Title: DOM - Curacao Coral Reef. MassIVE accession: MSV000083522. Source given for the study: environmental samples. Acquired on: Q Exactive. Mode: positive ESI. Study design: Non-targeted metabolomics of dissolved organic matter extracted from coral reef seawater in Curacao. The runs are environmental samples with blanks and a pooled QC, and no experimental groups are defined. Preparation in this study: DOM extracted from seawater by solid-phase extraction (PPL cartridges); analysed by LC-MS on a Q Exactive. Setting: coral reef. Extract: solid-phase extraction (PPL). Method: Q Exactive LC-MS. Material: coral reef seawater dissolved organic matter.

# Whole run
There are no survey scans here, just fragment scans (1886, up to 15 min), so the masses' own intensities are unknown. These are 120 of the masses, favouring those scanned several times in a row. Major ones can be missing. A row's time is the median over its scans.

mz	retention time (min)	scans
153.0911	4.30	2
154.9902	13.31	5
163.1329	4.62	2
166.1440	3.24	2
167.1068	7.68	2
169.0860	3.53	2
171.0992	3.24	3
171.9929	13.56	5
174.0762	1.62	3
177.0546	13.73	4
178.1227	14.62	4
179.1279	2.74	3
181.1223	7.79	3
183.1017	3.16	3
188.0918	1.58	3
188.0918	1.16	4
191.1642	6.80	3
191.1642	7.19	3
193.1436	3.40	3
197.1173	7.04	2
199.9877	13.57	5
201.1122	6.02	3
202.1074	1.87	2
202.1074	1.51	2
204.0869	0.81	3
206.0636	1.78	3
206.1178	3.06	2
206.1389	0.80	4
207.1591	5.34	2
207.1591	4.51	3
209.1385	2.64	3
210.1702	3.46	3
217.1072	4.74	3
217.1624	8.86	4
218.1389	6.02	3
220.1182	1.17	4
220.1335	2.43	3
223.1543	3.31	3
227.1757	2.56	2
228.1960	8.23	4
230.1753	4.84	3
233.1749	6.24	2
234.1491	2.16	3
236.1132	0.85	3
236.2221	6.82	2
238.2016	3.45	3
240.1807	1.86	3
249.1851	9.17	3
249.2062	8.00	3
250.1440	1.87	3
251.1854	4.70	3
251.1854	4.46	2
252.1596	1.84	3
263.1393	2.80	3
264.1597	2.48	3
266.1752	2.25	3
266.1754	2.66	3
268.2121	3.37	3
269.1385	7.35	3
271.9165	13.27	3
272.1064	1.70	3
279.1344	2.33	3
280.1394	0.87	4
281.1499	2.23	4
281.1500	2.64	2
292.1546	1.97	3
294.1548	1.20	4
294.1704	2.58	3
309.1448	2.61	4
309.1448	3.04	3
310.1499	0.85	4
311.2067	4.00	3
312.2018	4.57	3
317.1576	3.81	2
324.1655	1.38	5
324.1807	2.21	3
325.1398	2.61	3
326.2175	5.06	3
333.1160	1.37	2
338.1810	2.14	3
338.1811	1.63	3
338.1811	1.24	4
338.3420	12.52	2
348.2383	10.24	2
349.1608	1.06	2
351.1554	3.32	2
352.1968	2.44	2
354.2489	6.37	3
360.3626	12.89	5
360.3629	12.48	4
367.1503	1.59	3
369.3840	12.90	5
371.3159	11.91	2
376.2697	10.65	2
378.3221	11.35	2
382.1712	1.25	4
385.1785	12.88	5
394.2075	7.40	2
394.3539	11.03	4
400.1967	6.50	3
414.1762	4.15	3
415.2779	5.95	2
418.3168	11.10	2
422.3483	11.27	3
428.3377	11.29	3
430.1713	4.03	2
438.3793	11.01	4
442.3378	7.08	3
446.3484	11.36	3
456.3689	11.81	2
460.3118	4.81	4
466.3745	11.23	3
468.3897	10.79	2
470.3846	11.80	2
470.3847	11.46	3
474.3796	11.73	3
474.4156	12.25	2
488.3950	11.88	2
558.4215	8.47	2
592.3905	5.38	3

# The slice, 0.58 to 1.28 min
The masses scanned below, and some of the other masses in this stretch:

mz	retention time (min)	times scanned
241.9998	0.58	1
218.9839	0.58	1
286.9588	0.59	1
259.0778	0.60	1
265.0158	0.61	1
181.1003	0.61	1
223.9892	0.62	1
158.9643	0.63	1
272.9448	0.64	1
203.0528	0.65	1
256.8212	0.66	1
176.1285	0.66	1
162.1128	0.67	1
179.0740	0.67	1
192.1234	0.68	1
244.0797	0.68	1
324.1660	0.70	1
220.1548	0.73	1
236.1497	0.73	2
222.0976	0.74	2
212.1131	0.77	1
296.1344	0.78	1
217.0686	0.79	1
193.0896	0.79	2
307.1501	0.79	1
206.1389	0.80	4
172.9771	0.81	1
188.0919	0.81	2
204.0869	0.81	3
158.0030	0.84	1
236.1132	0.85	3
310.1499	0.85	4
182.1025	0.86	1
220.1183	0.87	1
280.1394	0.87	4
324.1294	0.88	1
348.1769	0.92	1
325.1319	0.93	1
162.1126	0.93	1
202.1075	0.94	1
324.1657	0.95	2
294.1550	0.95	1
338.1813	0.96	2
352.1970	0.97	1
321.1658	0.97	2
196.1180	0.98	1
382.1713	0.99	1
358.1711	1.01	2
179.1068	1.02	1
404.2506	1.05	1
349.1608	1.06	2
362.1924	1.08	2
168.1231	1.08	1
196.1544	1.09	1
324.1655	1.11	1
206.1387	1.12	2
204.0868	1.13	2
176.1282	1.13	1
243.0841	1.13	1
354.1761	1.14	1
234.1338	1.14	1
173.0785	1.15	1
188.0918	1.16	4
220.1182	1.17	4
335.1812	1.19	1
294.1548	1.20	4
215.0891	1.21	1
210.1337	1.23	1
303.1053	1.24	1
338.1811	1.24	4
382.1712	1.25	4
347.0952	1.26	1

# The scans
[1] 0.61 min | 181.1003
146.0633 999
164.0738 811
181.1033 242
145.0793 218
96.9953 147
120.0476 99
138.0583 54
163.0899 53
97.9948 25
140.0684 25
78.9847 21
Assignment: C6H17N2O2S+; most likely C6H16N2O2S as [M+H]+. No structure assigned. (p = 0.77).
Assigned peaks: m/z 120.0476 C4H10NOS+ | m/z 138.0583 C4H12NO2S+ | m/z 145.0793 C6H13N2S+ | m/z 146.0633 C6H12NOS+ | m/z 163.0899 C6H15N2OS+ | m/z 164.0738 C6H14NO2S+

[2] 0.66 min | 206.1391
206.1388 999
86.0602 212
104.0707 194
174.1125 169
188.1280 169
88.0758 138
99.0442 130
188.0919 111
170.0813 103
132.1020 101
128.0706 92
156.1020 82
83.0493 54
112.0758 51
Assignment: Composition C9H20NO4+; not identified further. (p = 1.00).
Assigned peaks: m/z 83.0493 C5H7O+ | m/z 86.0602 C4H8NO+ | m/z 88.0758 C4H10NO+ | m/z 99.0442 C5H7O2+ | m/z 104.0707 C4H10NO2+ | m/z 112.0758 C6H10NO+ | m/z 128.0706 C6H10NO2+ | m/z 132.1020 C6H14NO2+ | m/z 156.1020 C8H14NO2+ | m/z 174.1125 C8H16NO3+ | m/z 188.1280 C9H18NO3+ | m/z 206.1388 C9H20NO4+ (precursor)

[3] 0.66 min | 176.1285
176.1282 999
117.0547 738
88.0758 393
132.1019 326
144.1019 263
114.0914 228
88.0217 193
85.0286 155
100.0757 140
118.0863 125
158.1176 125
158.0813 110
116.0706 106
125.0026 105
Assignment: C8H18NO3+; most likely C8H17NO3 as [M+H]+. No structure assigned. (p = 0.77).
Assigned peaks: m/z 85.0286 C4H5O2+ | m/z 88.0758 C4H10NO+ | m/z 100.0757 C5H10NO+ | m/z 114.0914 C6H12NO+ | m/z 116.0706 C5H10NO2+ | m/z 117.0547 C5H9O3+ | m/z 118.0863 C5H12NO2+ | m/z 132.1019 C6H14NO2+ | m/z 144.1019 C7H14NO2+ | m/z 158.1176 C8H16NO2+ | m/z 176.1282 C8H18NO3+ (precursor)

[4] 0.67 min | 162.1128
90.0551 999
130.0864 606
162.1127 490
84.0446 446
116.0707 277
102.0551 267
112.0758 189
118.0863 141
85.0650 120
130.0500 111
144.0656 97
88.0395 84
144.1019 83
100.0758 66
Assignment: Composition C7H16NO3+; not identified further. (p = 1.00).
Assigned peaks: m/z 84.0446 C4H6NO+ | m/z 85.0650 C5H9O+ | m/z 88.0395 C3H6NO2+ | m/z 90.0551 C3H8NO2+ | m/z 100.0758 C5H10NO+ | m/z 102.0551 C4H8NO2+ | m/z 112.0758 C6H10NO+ | m/z 116.0707 C5H10NO2+ | m/z 118.0863 C5H12NO2+ | m/z 130.0864 C6H12NO2+ | m/z 144.1019 C7H14NO2+ | m/z 162.1127 C7H16NO3+ (precursor)

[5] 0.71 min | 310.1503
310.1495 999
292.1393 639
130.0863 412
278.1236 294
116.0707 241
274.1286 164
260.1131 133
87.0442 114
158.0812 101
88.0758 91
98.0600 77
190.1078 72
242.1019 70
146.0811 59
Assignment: Composition C12H24NO8+; not identified further. (p = 1.00).
Assigned peaks: m/z 87.0442 C4H7O2+ | m/z 88.0758 C4H10NO+ | m/z 98.0600 C5H8NO+ | m/z 116.0707 C5H10NO2+ | m/z 130.0863 C6H12NO2+ | m/z 146.0811 C6H12NO3+ | m/z 158.0812 C7H12NO3+ | m/z 190.1078 C8H16NO4+ | m/z 242.1019 C11H16NO5+ | m/z 260.1131 C11H18NO6+ | m/z 274.1286 C12H20NO6+ | m/z 278.1236 C11H20NO7+ | m/z 292.1393 C12H22NO7+ | m/z 310.1495 C12H24NO8+ (precursor)

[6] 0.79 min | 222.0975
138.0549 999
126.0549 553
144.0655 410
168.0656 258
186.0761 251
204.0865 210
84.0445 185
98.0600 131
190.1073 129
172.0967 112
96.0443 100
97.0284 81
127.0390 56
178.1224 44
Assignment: [M+H]+, C8H15NO6, O1C(O)C(NC(C)=O)C(O)C(O)C1CO, N-acetylglucosamine [level 2] Could also be N-Acetyl-D-Mannosamine (CC(O)=NC(C=O)C(O)C(O)C(O)CO).
Assigned peaks: m/z 84.0445 C4H6NO+ | m/z 96.0443 C5H6NO+ | m/z 97.0284 C5H5O2+ | m/z 98.0600 C5H8NO+ | m/z 126.0549 C6H8NO2+ | m/z 127.0390 C6H7O3+ | m/z 138.0549 C7H8NO2+ | m/z 144.0655 C6H10NO3+ | m/z 168.0656 C8H10NO3+ | m/z 186.0761 C8H12NO4+ | m/z 204.0865 C8H14NO5+

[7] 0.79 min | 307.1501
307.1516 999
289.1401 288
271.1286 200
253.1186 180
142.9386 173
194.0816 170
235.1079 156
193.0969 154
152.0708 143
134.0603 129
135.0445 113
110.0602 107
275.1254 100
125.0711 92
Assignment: C12H23N2O7+; most likely C12H22N2O7 as [M+H]+. No structure assigned. (p = 0.92).
Assigned peaks: m/z 110.0602 C6H8NO+ | m/z 125.0711 C6H9N2O+ | m/z 134.0603 C8H8NO+ | m/z 135.0445 C8H7O2+ | m/z 152.0708 C8H10NO2+ | m/z 193.0969 C10H13N2O2+ | m/z 194.0816 C10H12NO3+ | m/z 235.1079 C12H15N2O3+ | m/z 253.1186 C12H17N2O4+ | m/z 271.1286 C12H19N2O5+ | m/z 289.1401 C12H21N2O6+ | m/z 307.1516 C12H23N2O7+ (precursor)

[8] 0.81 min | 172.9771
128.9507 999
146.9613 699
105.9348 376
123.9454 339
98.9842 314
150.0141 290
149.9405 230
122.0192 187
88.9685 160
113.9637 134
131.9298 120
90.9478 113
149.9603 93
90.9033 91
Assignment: Likely inorganic or metal-containing ion. (p = 0.80)

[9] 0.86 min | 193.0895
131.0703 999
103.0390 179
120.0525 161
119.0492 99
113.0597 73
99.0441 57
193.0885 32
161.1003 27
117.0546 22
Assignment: Tentative composition C8H17O3S+. (p = 0.84).
Assigned peaks: m/z 99.0441 C5H7O2+ | m/z 103.0390 C4H7O3+ | m/z 113.0597 C6H9O2+ | m/z 131.0703 C6H11O3+ | m/z 193.0885 C8H17O3S+ (precursor)

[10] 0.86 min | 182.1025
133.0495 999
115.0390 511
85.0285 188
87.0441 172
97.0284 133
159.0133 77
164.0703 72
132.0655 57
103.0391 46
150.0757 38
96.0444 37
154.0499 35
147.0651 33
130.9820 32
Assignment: C6H16NO5+; most likely C6H12O5 as [M+NH4]+. No structure assigned. (p = 0.97). Likely class: Organooxygen compounds.
Ranked candidates for C6H12O5 [M+NH4]+: Methyl alpha-arabinofuranoside, COC1OC(CO)C(O)C1O 23% | COC1OCC(O)C(O)C1O 21% | 2-(hydroxymethyl)-2-methoxyoxolane-3,4-diol, COC1(CO)OCC(O)C1O 3% | 4-(hydroxymethyl)-2-methoxyoxolane-3,4-diol, COC1OCC(O)(CO)C1O (in silico) 3% | something else 50%
Assigned peaks: m/z 85.0285 C4H5O2+ | m/z 87.0441 C4H7O2+ | m/z 97.0284 C5H5O2+ | m/z 103.0391 C4H7O3+ | m/z 115.0390 C5H7O3+ | m/z 133.0495 C5H9O4+

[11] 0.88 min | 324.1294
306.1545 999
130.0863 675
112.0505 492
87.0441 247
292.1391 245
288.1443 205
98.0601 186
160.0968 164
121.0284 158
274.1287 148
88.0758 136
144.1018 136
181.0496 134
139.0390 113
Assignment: Low-mass fragments fit 160.0968 C7H14NO3+, 144.1018 C7H14NO2+, 130.0863 C6H12NO2+, 112.0505 C4H6N3O+, 98.0601 C5H8NO+, 88.0758 C4H10NO+, 87.0441 C4H7O2+. No formula scored well. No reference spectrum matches.

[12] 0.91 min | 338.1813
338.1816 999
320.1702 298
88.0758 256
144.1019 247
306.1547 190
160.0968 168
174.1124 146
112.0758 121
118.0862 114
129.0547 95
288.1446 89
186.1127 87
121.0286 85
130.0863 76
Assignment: C14H28NO8+; most likely C14H27NO8 as [M+H]+. No structure assigned. (p = 0.88).
Assigned peaks: m/z 88.0758 C4H10NO+ | m/z 112.0758 C6H10NO+ | m/z 118.0862 C5H12NO2+ | m/z 121.0286 C7H5O2+ | m/z 129.0547 C6H9O3+ | m/z 130.0863 C6H12NO2+ | m/z 144.1019 C7H14NO2+ | m/z 160.0968 C7H14NO3+ | m/z 174.1124 C8H16NO3+ | m/z 186.1127 C9H16NO3+ | m/z 288.1446 C13H22NO6+ | m/z 306.1547 C13H24NO7+ | m/z 320.1702 C14H26NO7+ | m/z 338.1816 C14H28NO8+ (precursor)

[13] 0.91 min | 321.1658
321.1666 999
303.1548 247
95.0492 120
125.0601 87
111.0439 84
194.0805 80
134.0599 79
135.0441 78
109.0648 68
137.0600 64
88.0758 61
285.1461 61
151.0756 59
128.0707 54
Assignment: Composition C13H25N2O7+; not identified further. (p = 0.96).
Assigned peaks: m/z 88.0758 C4H10NO+ | m/z 95.0492 C6H7O+ | m/z 109.0648 C7H9O+ | m/z 111.0439 C6H7O2+ | m/z 125.0601 C7H9O2+ | m/z 128.0707 C6H10NO2+ | m/z 134.0599 C8H8NO+ | m/z 135.0441 C8H7O2+ | m/z 137.0600 C8H9O2+ | m/z 151.0756 C9H11O2+ | m/z 194.0805 C10H12NO3+ | m/z 303.1548 C13H23N2O6+ | m/z 321.1666 C13H25N2O7+ (precursor)

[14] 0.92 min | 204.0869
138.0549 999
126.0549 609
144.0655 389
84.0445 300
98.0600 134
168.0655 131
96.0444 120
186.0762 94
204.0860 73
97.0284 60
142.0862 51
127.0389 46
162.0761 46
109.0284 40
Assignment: Appears at about the same time as scan 6, and together they fit one molecule, C8H15NO6, as [M+H]+ there and [M+H-H2O]+ here. The ion is then C8H14NO5+.
Assigned peaks: m/z 84.0445 C4H6NO+ | m/z 96.0444 C5H6NO+ | m/z 97.0284 C5H5O2+ | m/z 98.0600 C5H8NO+ | m/z 126.0549 C6H8NO2+ | m/z 127.0389 C6H7O3+ | m/z 138.0549 C7H8NO2+ | m/z 142.0862 C7H12NO2+ | m/z 144.0655 C6H10NO3+ | m/z 162.0761 C6H12NO4+ | m/z 168.0655 C8H10NO3+ | m/z 186.0762 C8H12NO4+ | m/z 204.0860 C8H14NO5+ (precursor)

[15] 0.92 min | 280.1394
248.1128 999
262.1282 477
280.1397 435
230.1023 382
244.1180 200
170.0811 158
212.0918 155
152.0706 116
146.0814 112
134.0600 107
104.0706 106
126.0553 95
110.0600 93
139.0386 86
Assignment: C11H22NO7+; most likely C11H21NO7 as [M+H]+. No structure assigned. (p = 0.85).
Assigned peaks: m/z 104.0706 C4H10NO2+ | m/z 110.0600 C6H8NO+ | m/z 126.0553 C6H8NO2+ | m/z 134.0600 C8H8NO+ | m/z 139.0386 C7H7O3+ | m/z 146.0814 C6H12NO3+ | m/z 152.0706 C8H10NO2+ | m/z 170.0811 C8H12NO3+ | m/z 212.0918 C10H14NO4+ | m/z 230.1023 C10H16NO5+ | m/z 244.1180 C11H18NO5+ | m/z 248.1128 C10H18NO6+ | m/z 262.1282 C11H20NO6+ | m/z 280.1397 C11H22NO7+ (precursor)

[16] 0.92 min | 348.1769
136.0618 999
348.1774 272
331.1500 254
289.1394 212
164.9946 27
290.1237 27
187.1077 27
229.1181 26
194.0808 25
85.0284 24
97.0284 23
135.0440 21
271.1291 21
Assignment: Tentative composition C14H26N3O7+. Another ion of the same compound would help confirm this.

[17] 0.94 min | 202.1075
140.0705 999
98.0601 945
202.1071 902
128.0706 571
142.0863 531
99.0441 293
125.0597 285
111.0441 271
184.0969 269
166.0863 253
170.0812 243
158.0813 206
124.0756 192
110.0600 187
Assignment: Composition C9H16NO4+; not identified further. (p = 1.00).
Assigned peaks: m/z 98.0601 C5H8NO+ | m/z 99.0441 C5H7O2+ | m/z 110.0600 C6H8NO+ | m/z 111.0441 C6H7O2+ | m/z 124.0756 C7H10NO+ | m/z 125.0597 C7H9O2+ | m/z 128.0706 C6H10NO2+ | m/z 140.0705 C7H10NO2+ | m/z 142.0863 C7H12NO2+ | m/z 158.0813 C7H12NO3+ | m/z 166.0863 C9H12NO2+ | m/z 170.0812 C8H12NO3+ | m/z 184.0969 C9H14NO3+ | m/z 202.1071 C9H16NO4+ (precursor)

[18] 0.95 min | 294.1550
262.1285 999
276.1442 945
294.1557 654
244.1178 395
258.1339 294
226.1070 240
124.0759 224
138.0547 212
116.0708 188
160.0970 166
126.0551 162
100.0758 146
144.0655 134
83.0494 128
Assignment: C12H24NO7+; most likely C12H23NO7 as [M+H]+. No structure assigned. (p = 0.96).
Assigned peaks: m/z 83.0494 C5H7O+ | m/z 100.0758 C5H10NO+ | m/z 116.0708 C5H10NO2+ | m/z 124.0759 C7H10NO+ | m/z 126.0551 C6H8NO2+ | m/z 138.0547 C7H8NO2+ | m/z 144.0655 C6H10NO3+ | m/z 160.0970 C7H14NO3+ | m/z 226.1070 C11H16NO4+ | m/z 244.1178 C11H18NO5+ | m/z 258.1339 C12H20NO5+ | m/z 262.1285 C11H20NO6+ | m/z 276.1442 C12H22NO6+ | m/z 294.1557 C12H24NO7+ (precursor)

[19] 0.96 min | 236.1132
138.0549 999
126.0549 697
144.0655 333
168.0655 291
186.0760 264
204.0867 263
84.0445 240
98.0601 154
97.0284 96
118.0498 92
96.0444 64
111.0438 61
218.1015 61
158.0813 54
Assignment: [M+H]+ of C9H17NO6; probably Methyl 2-acetamido-2-deoxy-glucopyranoside, COC1OC(CO)C(O)C(O)C1NC(C)=O or a near isomer. (p = 0.77). Likely class: Organooxygen compounds.
Assigned peaks: m/z 84.0445 C4H6NO+ | m/z 96.0444 C5H6NO+ | m/z 97.0284 C5H5O2+ | m/z 98.0601 C5H8NO+ | m/z 111.0438 C6H7O2+ | m/z 118.0498 C4H8NO3+ | m/z 126.0549 C6H8NO2+ | m/z 138.0549 C7H8NO2+ | m/z 144.0655 C6H10NO3+ | m/z 158.0813 C7H12NO3+ | m/z 168.0655 C8H10NO3+ | m/z 186.0760 C8H12NO4+ | m/z 204.0867 C8H14NO5+ | m/z 218.1015 C9H16NO5+

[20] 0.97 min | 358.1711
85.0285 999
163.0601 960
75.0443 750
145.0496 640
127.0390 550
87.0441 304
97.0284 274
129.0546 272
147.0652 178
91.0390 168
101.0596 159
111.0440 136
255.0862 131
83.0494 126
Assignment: C13H28NO10+; most likely C13H24O10 as [M+NH4]+. No structure assigned. (p = 1.00). Likely class: Organooxygen compounds.
Assigned peaks: m/z 75.0443 C3H7O2+ | m/z 83.0494 C5H7O+ | m/z 85.0285 C4H5O2+ | m/z 87.0441 C4H7O2+ | m/z 91.0390 C3H7O3+ | m/z 97.0284 C5H5O2+ | m/z 101.0596 C5H9O2+ | m/z 111.0440 C6H7O2+ | m/z 127.0390 C6H7O3+ | m/z 129.0546 C6H9O3+ | m/z 145.0496 C6H9O4+ | m/z 147.0652 C6H11O4+ | m/z 163.0601 C6H11O5+ | m/z 255.0862 C12H15O6+

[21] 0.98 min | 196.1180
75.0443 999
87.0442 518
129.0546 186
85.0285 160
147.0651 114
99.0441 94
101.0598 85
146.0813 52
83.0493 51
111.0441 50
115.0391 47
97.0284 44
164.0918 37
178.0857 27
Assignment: Composition C7H18NO5+; not identified further. (p = 1.00). Likely class: Organooxygen compounds.
Assigned peaks: m/z 75.0443 C3H7O2+ | m/z 83.0493 C5H7O+ | m/z 85.0285 C4H5O2+ | m/z 87.0442 C4H7O2+ | m/z 97.0284 C5H5O2+ | m/z 99.0441 C5H7O2+ | m/z 101.0598 C5H9O2+ | m/z 111.0441 C6H7O2+ | m/z 115.0391 C5H7O3+ | m/z 129.0546 C6H9O3+ | m/z 147.0651 C6H11O4+

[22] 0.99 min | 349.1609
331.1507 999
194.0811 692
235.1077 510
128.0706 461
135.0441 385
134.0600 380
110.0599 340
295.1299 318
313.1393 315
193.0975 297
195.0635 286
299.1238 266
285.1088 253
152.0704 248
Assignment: C14H25N2O8+; most likely C14H24N2O8 as [M+H]+. No structure assigned. (p = 0.89).
Assigned peaks: m/z 110.0599 C6H8NO+ | m/z 128.0706 C6H10NO2+ | m/z 134.0600 C8H8NO+ | m/z 135.0441 C8H7O2+ | m/z 152.0704 C8H10NO2+ | m/z 235.1077 C12H15N2O3+ | m/z 285.1088 C12H17N2O6+ | m/z 299.1238 C13H19N2O6+ | m/z 313.1393 C14H21N2O6+ | m/z 331.1507 C14H23N2O7+

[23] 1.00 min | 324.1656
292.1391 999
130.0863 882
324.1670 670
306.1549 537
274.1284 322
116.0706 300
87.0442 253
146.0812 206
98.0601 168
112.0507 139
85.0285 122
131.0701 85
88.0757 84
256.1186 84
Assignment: C13H26NO8+; most likely C13H25NO8 as [M+H]+. No structure assigned. (p = 0.97). Likely class: Organooxygen compounds.
Assigned peaks: m/z 85.0285 C4H5O2+ | m/z 87.0442 C4H7O2+ | m/z 88.0757 C4H10NO+ | m/z 98.0601 C5H8NO+ | m/z 116.0706 C5H10NO2+ | m/z 130.0863 C6H12NO2+ | m/z 131.0701 C6H11O3+ | m/z 146.0812 C6H12NO3+ | m/z 256.1186 C12H18NO5+ | m/z 274.1284 C12H20NO6+ | m/z 292.1391 C12H22NO7+ | m/z 306.1549 C13H24NO7+ | m/z 324.1670 C13H26NO8+ (precursor)

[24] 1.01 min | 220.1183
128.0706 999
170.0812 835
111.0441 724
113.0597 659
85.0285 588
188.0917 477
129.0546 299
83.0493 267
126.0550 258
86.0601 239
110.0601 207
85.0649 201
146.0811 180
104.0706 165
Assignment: C9H18NO5+; most likely C9H17NO5 as [M+H]+. No structure assigned. (p = 0.97).
Assigned peaks: m/z 83.0493 C5H7O+ | m/z 85.0285 C4H5O2+ | m/z 85.0649 C5H9O+ | m/z 86.0601 C4H8NO+ | m/z 104.0706 C4H10NO2+ | m/z 110.0601 C6H8NO+ | m/z 111.0441 C6H7O2+ | m/z 113.0597 C6H9O2+ | m/z 126.0550 C6H8NO2+ | m/z 128.0706 C6H10NO2+ | m/z 129.0546 C6H9O3+ | m/z 146.0811 C6H12NO3+ | m/z 170.0812 C8H12NO3+ | m/z 188.0917 C8H14NO4+

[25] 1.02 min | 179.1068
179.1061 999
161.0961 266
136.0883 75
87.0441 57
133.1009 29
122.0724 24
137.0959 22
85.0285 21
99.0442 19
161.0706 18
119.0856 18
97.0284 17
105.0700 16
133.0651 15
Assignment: Composition C11H15O2+; not identified further. (p = 1.00).
Assigned peaks: m/z 85.0285 C4H5O2+ | m/z 87.0441 C4H7O2+ | m/z 97.0284 C5H5O2+ | m/z 99.0442 C5H7O2+ | m/z 105.0700 C8H9+ | m/z 119.0856 C9H11+ | m/z 133.0651 C9H9O+ | m/z 133.1009 C10H13+ | m/z 136.0883 C9H12O+• | m/z 137.0959 C9H13O+ | m/z 161.0961 C11H13O+ | m/z 179.1061 C11H15O2+ (precursor)

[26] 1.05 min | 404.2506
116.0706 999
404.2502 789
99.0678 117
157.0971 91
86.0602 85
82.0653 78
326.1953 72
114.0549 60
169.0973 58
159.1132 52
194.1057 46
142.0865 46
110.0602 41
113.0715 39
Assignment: Low-mass fragments fit 169.0973 C8H13N2O2+, 159.1132 C7H15N2O2+, 157.0971 C7H13N2O2+, 116.0706 C5H10NO2+, 114.0549 C5H8NO2+, 86.0602 C4H8NO+, 82.0653 C5H8N+. Tentative formulas, best first: C17H34N5O6+ 0.27. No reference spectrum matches.

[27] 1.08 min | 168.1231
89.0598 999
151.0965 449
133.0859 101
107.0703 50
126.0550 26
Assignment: [M+NH4]+ of C6H14O4, probably Triethylene glycol, OCCOCCOCCO. (p = 0.81). Likely class: Organooxygen compounds.
Ranked candidates for C6H14O4 [M+NH4]+: Triethylene glycol, OCCOCCOCCO 81% | something else 19%
Assigned peaks: m/z 89.0598 C4H9O2+ (*CCOCCO) | m/z 107.0703 C4H11O3+ (*OCCOCCO) | m/z 133.0859 C6H13O3+ | m/z 151.0965 C6H15O4+

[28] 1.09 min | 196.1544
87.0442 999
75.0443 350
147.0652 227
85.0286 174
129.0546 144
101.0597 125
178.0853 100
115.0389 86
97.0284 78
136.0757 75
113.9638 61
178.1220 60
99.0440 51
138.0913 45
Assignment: C8H22NO4+; most likely C8H18O4 as [M+NH4]+. No structure assigned. (p = 0.84).
Assigned peaks: m/z 75.0443 C3H7O2+ | m/z 85.0286 C4H5O2+ | m/z 87.0442 C4H7O2+ | m/z 99.0440 C5H7O2+ | m/z 101.0597 C5H9O2+

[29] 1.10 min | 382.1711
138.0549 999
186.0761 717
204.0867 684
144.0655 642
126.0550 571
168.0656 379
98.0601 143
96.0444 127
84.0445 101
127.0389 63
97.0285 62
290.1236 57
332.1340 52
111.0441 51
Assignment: C15H28NO10+; most likely C15H27NO10 as [M+H]+. No structure assigned. (p = 0.99). Likely class: Organooxygen compounds.
Assigned peaks: m/z 84.0445 C4H6NO+ | m/z 96.0444 C5H6NO+ | m/z 97.0285 C5H5O2+ | m/z 98.0601 C5H8NO+ | m/z 111.0441 C6H7O2+ | m/z 126.0550 C6H8NO2+ | m/z 127.0389 C6H7O3+ | m/z 138.0549 C7H8NO2+ | m/z 144.0655 C6H10NO3+ | m/z 168.0656 C8H10NO3+ | m/z 186.0761 C8H12NO4+ | m/z 204.0867 C8H14NO5+ | m/z 290.1236 C12H20NO7+ | m/z 332.1340 C14H22NO8+

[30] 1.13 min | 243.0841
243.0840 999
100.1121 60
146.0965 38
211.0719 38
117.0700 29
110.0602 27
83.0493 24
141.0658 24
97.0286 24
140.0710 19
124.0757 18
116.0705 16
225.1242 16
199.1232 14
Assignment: Low-mass fragments fit 141.0658 C6H9N2O2+, 140.0710 C7H10NO2+, 124.0757 C7H10NO+, 117.0700 C9H9+, 110.0602 C6H8NO+, 83.0493 C5H7O+. No formula scored well. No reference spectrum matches.

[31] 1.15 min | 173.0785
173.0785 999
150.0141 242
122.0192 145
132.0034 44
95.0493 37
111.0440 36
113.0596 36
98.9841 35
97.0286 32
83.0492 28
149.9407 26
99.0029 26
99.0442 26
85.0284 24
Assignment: Comes out with scan 27, and together they fit one molecule, C6H14O4, as [M+NH4]+ there and [M+Na]+ here. The ion is then C6H14NaO4+.

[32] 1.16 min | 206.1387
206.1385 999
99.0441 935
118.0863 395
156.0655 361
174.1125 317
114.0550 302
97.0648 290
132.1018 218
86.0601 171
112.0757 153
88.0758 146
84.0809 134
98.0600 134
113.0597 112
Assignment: Composition C9H20NO4+; not identified further. (p = 0.94).
Assigned peaks: m/z 84.0809 C5H10N+ | m/z 86.0601 C4H8NO+ | m/z 88.0758 C4H10NO+ | m/z 97.0648 C6H9O+ | m/z 98.0600 C5H8NO+ | m/z 99.0441 C5H7O2+ | m/z 112.0757 C6H10NO+ | m/z 113.0597 C6H9O2+ | m/z 118.0863 C5H12NO2+ | m/z 132.1018 C6H14NO2+ | m/z 174.1125 C8H16NO3+ | m/z 206.1385 C9H20NO4+ (precursor)

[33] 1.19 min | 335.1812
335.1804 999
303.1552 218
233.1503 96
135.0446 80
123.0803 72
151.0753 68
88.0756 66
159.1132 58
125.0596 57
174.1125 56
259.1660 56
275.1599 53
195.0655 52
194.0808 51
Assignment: Tentative composition C14H27N2O7+. Another ion of the same compound would help confirm this. (p = 0.55).
Assigned peaks: m/z 88.0756 C4H10NO+ | m/z 123.0803 C8H11O+ | m/z 125.0596 C7H9O2+ | m/z 135.0446 C8H7O2+ | m/z 151.0753 C9H11O2+ | m/z 159.1132 C7H15N2O2+ | m/z 174.1125 C8H16NO3+ | m/z 233.1503 C10H21N2O4+ | m/z 259.1660 C12H23N2O4+ | m/z 275.1599 C12H23N2O5+ | m/z 303.1552 C13H23N2O6+ | m/z 335.1804 C14H27N2O7+ (precursor)

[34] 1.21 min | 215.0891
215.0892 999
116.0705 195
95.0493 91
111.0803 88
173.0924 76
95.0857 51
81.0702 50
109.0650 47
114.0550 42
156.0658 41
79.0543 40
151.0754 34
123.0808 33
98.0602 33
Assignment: C8H16NaO5+; most likely C8H16O5 as [M+Na]+. No structure assigned. (p = 0.84).
Assigned peaks: m/z 79.0543 C6H7+ | m/z 81.0702 C6H9+ | m/z 95.0493 C6H7O+ | m/z 95.0857 C7H11+ | m/z 109.0650 C7H9O+ | m/z 111.0803 C7H11O+ | m/z 123.0808 C8H11O+ | m/z 215.0892 C8H16NaO5+ (precursor)

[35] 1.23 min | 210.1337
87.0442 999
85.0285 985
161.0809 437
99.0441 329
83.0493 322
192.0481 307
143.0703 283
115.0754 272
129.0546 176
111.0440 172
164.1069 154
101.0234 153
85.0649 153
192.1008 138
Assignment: Comes out with scan 34, and together they fit one molecule, C8H16O5, as [M+Na]+ there and [M+NH4]+ here. That would make the ion C8H20NO5+.
Assigned peaks: m/z 83.0493 C5H7O+ | m/z 85.0285 C4H5O2+ | m/z 85.0649 C5H9O+ | m/z 87.0442 C4H7O2+ | m/z 99.0441 C5H7O2+ | m/z 101.0234 C4H5O3+ | m/z 111.0440 C6H7O2+ | m/z 115.0754 C6H11O2+ | m/z 129.0546 C6H9O3+ | m/z 143.0703 C7H11O3+ | m/z 161.0809 C7H13O4+

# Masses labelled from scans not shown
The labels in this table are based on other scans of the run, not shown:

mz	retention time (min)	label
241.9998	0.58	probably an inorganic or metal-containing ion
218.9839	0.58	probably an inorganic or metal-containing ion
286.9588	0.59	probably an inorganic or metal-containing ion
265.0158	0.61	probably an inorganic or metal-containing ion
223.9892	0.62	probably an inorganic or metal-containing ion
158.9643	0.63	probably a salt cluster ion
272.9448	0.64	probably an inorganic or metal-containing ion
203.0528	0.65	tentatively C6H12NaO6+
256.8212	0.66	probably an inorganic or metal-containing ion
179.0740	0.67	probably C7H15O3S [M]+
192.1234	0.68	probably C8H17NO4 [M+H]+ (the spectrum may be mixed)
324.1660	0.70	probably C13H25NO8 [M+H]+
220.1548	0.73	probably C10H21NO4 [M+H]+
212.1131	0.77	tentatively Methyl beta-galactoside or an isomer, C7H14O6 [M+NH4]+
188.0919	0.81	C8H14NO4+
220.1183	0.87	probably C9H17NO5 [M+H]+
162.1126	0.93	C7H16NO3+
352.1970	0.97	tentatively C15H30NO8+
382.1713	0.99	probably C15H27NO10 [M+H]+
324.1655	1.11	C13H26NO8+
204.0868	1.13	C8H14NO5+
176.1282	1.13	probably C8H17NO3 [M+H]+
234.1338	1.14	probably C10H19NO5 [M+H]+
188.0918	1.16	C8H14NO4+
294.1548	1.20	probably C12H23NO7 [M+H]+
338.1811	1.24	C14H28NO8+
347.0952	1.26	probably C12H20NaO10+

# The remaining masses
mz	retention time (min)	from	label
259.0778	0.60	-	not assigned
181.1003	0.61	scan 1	probably C6H16N2O2S [M+H]+
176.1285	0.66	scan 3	probably C8H17NO3 [M+H]+
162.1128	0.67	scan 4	C7H16NO3+
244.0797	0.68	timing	probably [M+Na]+ of the molecule that gives 222.0976 (putatively N-acetylglucosamine or an isomer)
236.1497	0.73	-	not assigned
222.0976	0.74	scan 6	putatively N-acetylglucosamine or an isomer, C8H15NO6 [M+H]+
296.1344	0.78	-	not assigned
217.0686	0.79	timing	probably [M+Na]+ of the molecule that gives 212.1131 (tentatively Methyl beta-galactoside or an isomer)
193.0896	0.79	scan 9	tentatively C8H17O3S+
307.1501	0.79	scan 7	probably C12H22N2O7 [M+H]+
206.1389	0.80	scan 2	C9H20NO4+
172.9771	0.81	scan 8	probably an inorganic or metal-containing ion
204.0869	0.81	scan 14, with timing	probably [M+H-H2O]+ of the molecule that gives 222.0976 (putatively N-acetylglucosamine or an isomer)
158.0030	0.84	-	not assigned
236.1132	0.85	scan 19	likely Methyl 2-acetamido-2-deoxy-glucopyranoside or an isomer, C9H17NO6 [M+H]+
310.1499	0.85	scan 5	C12H24NO8+
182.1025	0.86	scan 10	probably C6H12O5 [M+NH4]+
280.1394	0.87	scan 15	probably C11H21NO7 [M+H]+
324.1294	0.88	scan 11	not assigned
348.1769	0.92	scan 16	tentatively C14H26N3O7+
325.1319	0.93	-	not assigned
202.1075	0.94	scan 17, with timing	probably [M+H-H2O]+ of the molecule that gives 220.1183 (C9H17NO5)
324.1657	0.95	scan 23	probably C13H25NO8 [M+H]+
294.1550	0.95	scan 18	probably C12H23NO7 [M+H]+
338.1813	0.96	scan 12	probably C14H27NO8 [M+H]+
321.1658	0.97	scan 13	C13H25N2O7+
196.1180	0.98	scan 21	C7H18NO5+
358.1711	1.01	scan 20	probably C13H24O10 [M+NH4]+
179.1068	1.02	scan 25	C11H15O2+
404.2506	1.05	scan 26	not assigned
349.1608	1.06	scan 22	probably C14H24N2O8 [M+H]+
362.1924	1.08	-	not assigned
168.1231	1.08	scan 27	likely Triethylene glycol, C6H14O4 [M+NH4]+, usually a lab contaminant
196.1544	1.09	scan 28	probably C8H18O4 [M+NH4]+
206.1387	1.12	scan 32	C9H20NO4+
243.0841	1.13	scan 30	not assigned
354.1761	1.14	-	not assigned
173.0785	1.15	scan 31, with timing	probably [M+Na]+ of the molecule that gives 168.1231 (likely Triethylene glycol), usually a lab contaminant
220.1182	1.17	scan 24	probably C9H17NO5 [M+H]+
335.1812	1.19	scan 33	tentatively C14H27N2O7+
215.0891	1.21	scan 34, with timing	probably [M+Na]+ of the molecule that gives 210.1337 (C8H16O5)
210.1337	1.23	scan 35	probably C8H16O5 [M+NH4]+
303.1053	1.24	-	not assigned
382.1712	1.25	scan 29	probably C15H27NO10 [M+H]+

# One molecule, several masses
- At 0.74 min, 3 masses probably come from one molecule, putatively N-acetylglucosamine or an isomer (C8H15NO6): 222.0976 [M+H]+, 244.0797 [M+Na]+ and 204.0869 [M+H-H2O]+.
- At 0.77 min, 2 masses probably come from one molecule, tentatively Methyl beta-galactoside or an isomer (C7H14O6): 212.1131 [M+NH4]+ and 217.0686 [M+Na]+.
- At 0.87 min, 2 masses probably come from one molecule, C9H17NO5: 220.1183 [M+H]+ and 202.1075 [M+H-H2O]+.
- At 1.08 min, 2 masses probably come from one molecule, likely Triethylene glycol (C6H14O4), usually a lab contaminant: 168.1231 [M+NH4]+ and 173.0785 [M+Na]+.
- At 1.23 min, 2 masses probably come from one molecule, C8H16O5: 210.1337 [M+NH4]+ and 215.0891 [M+Na]+.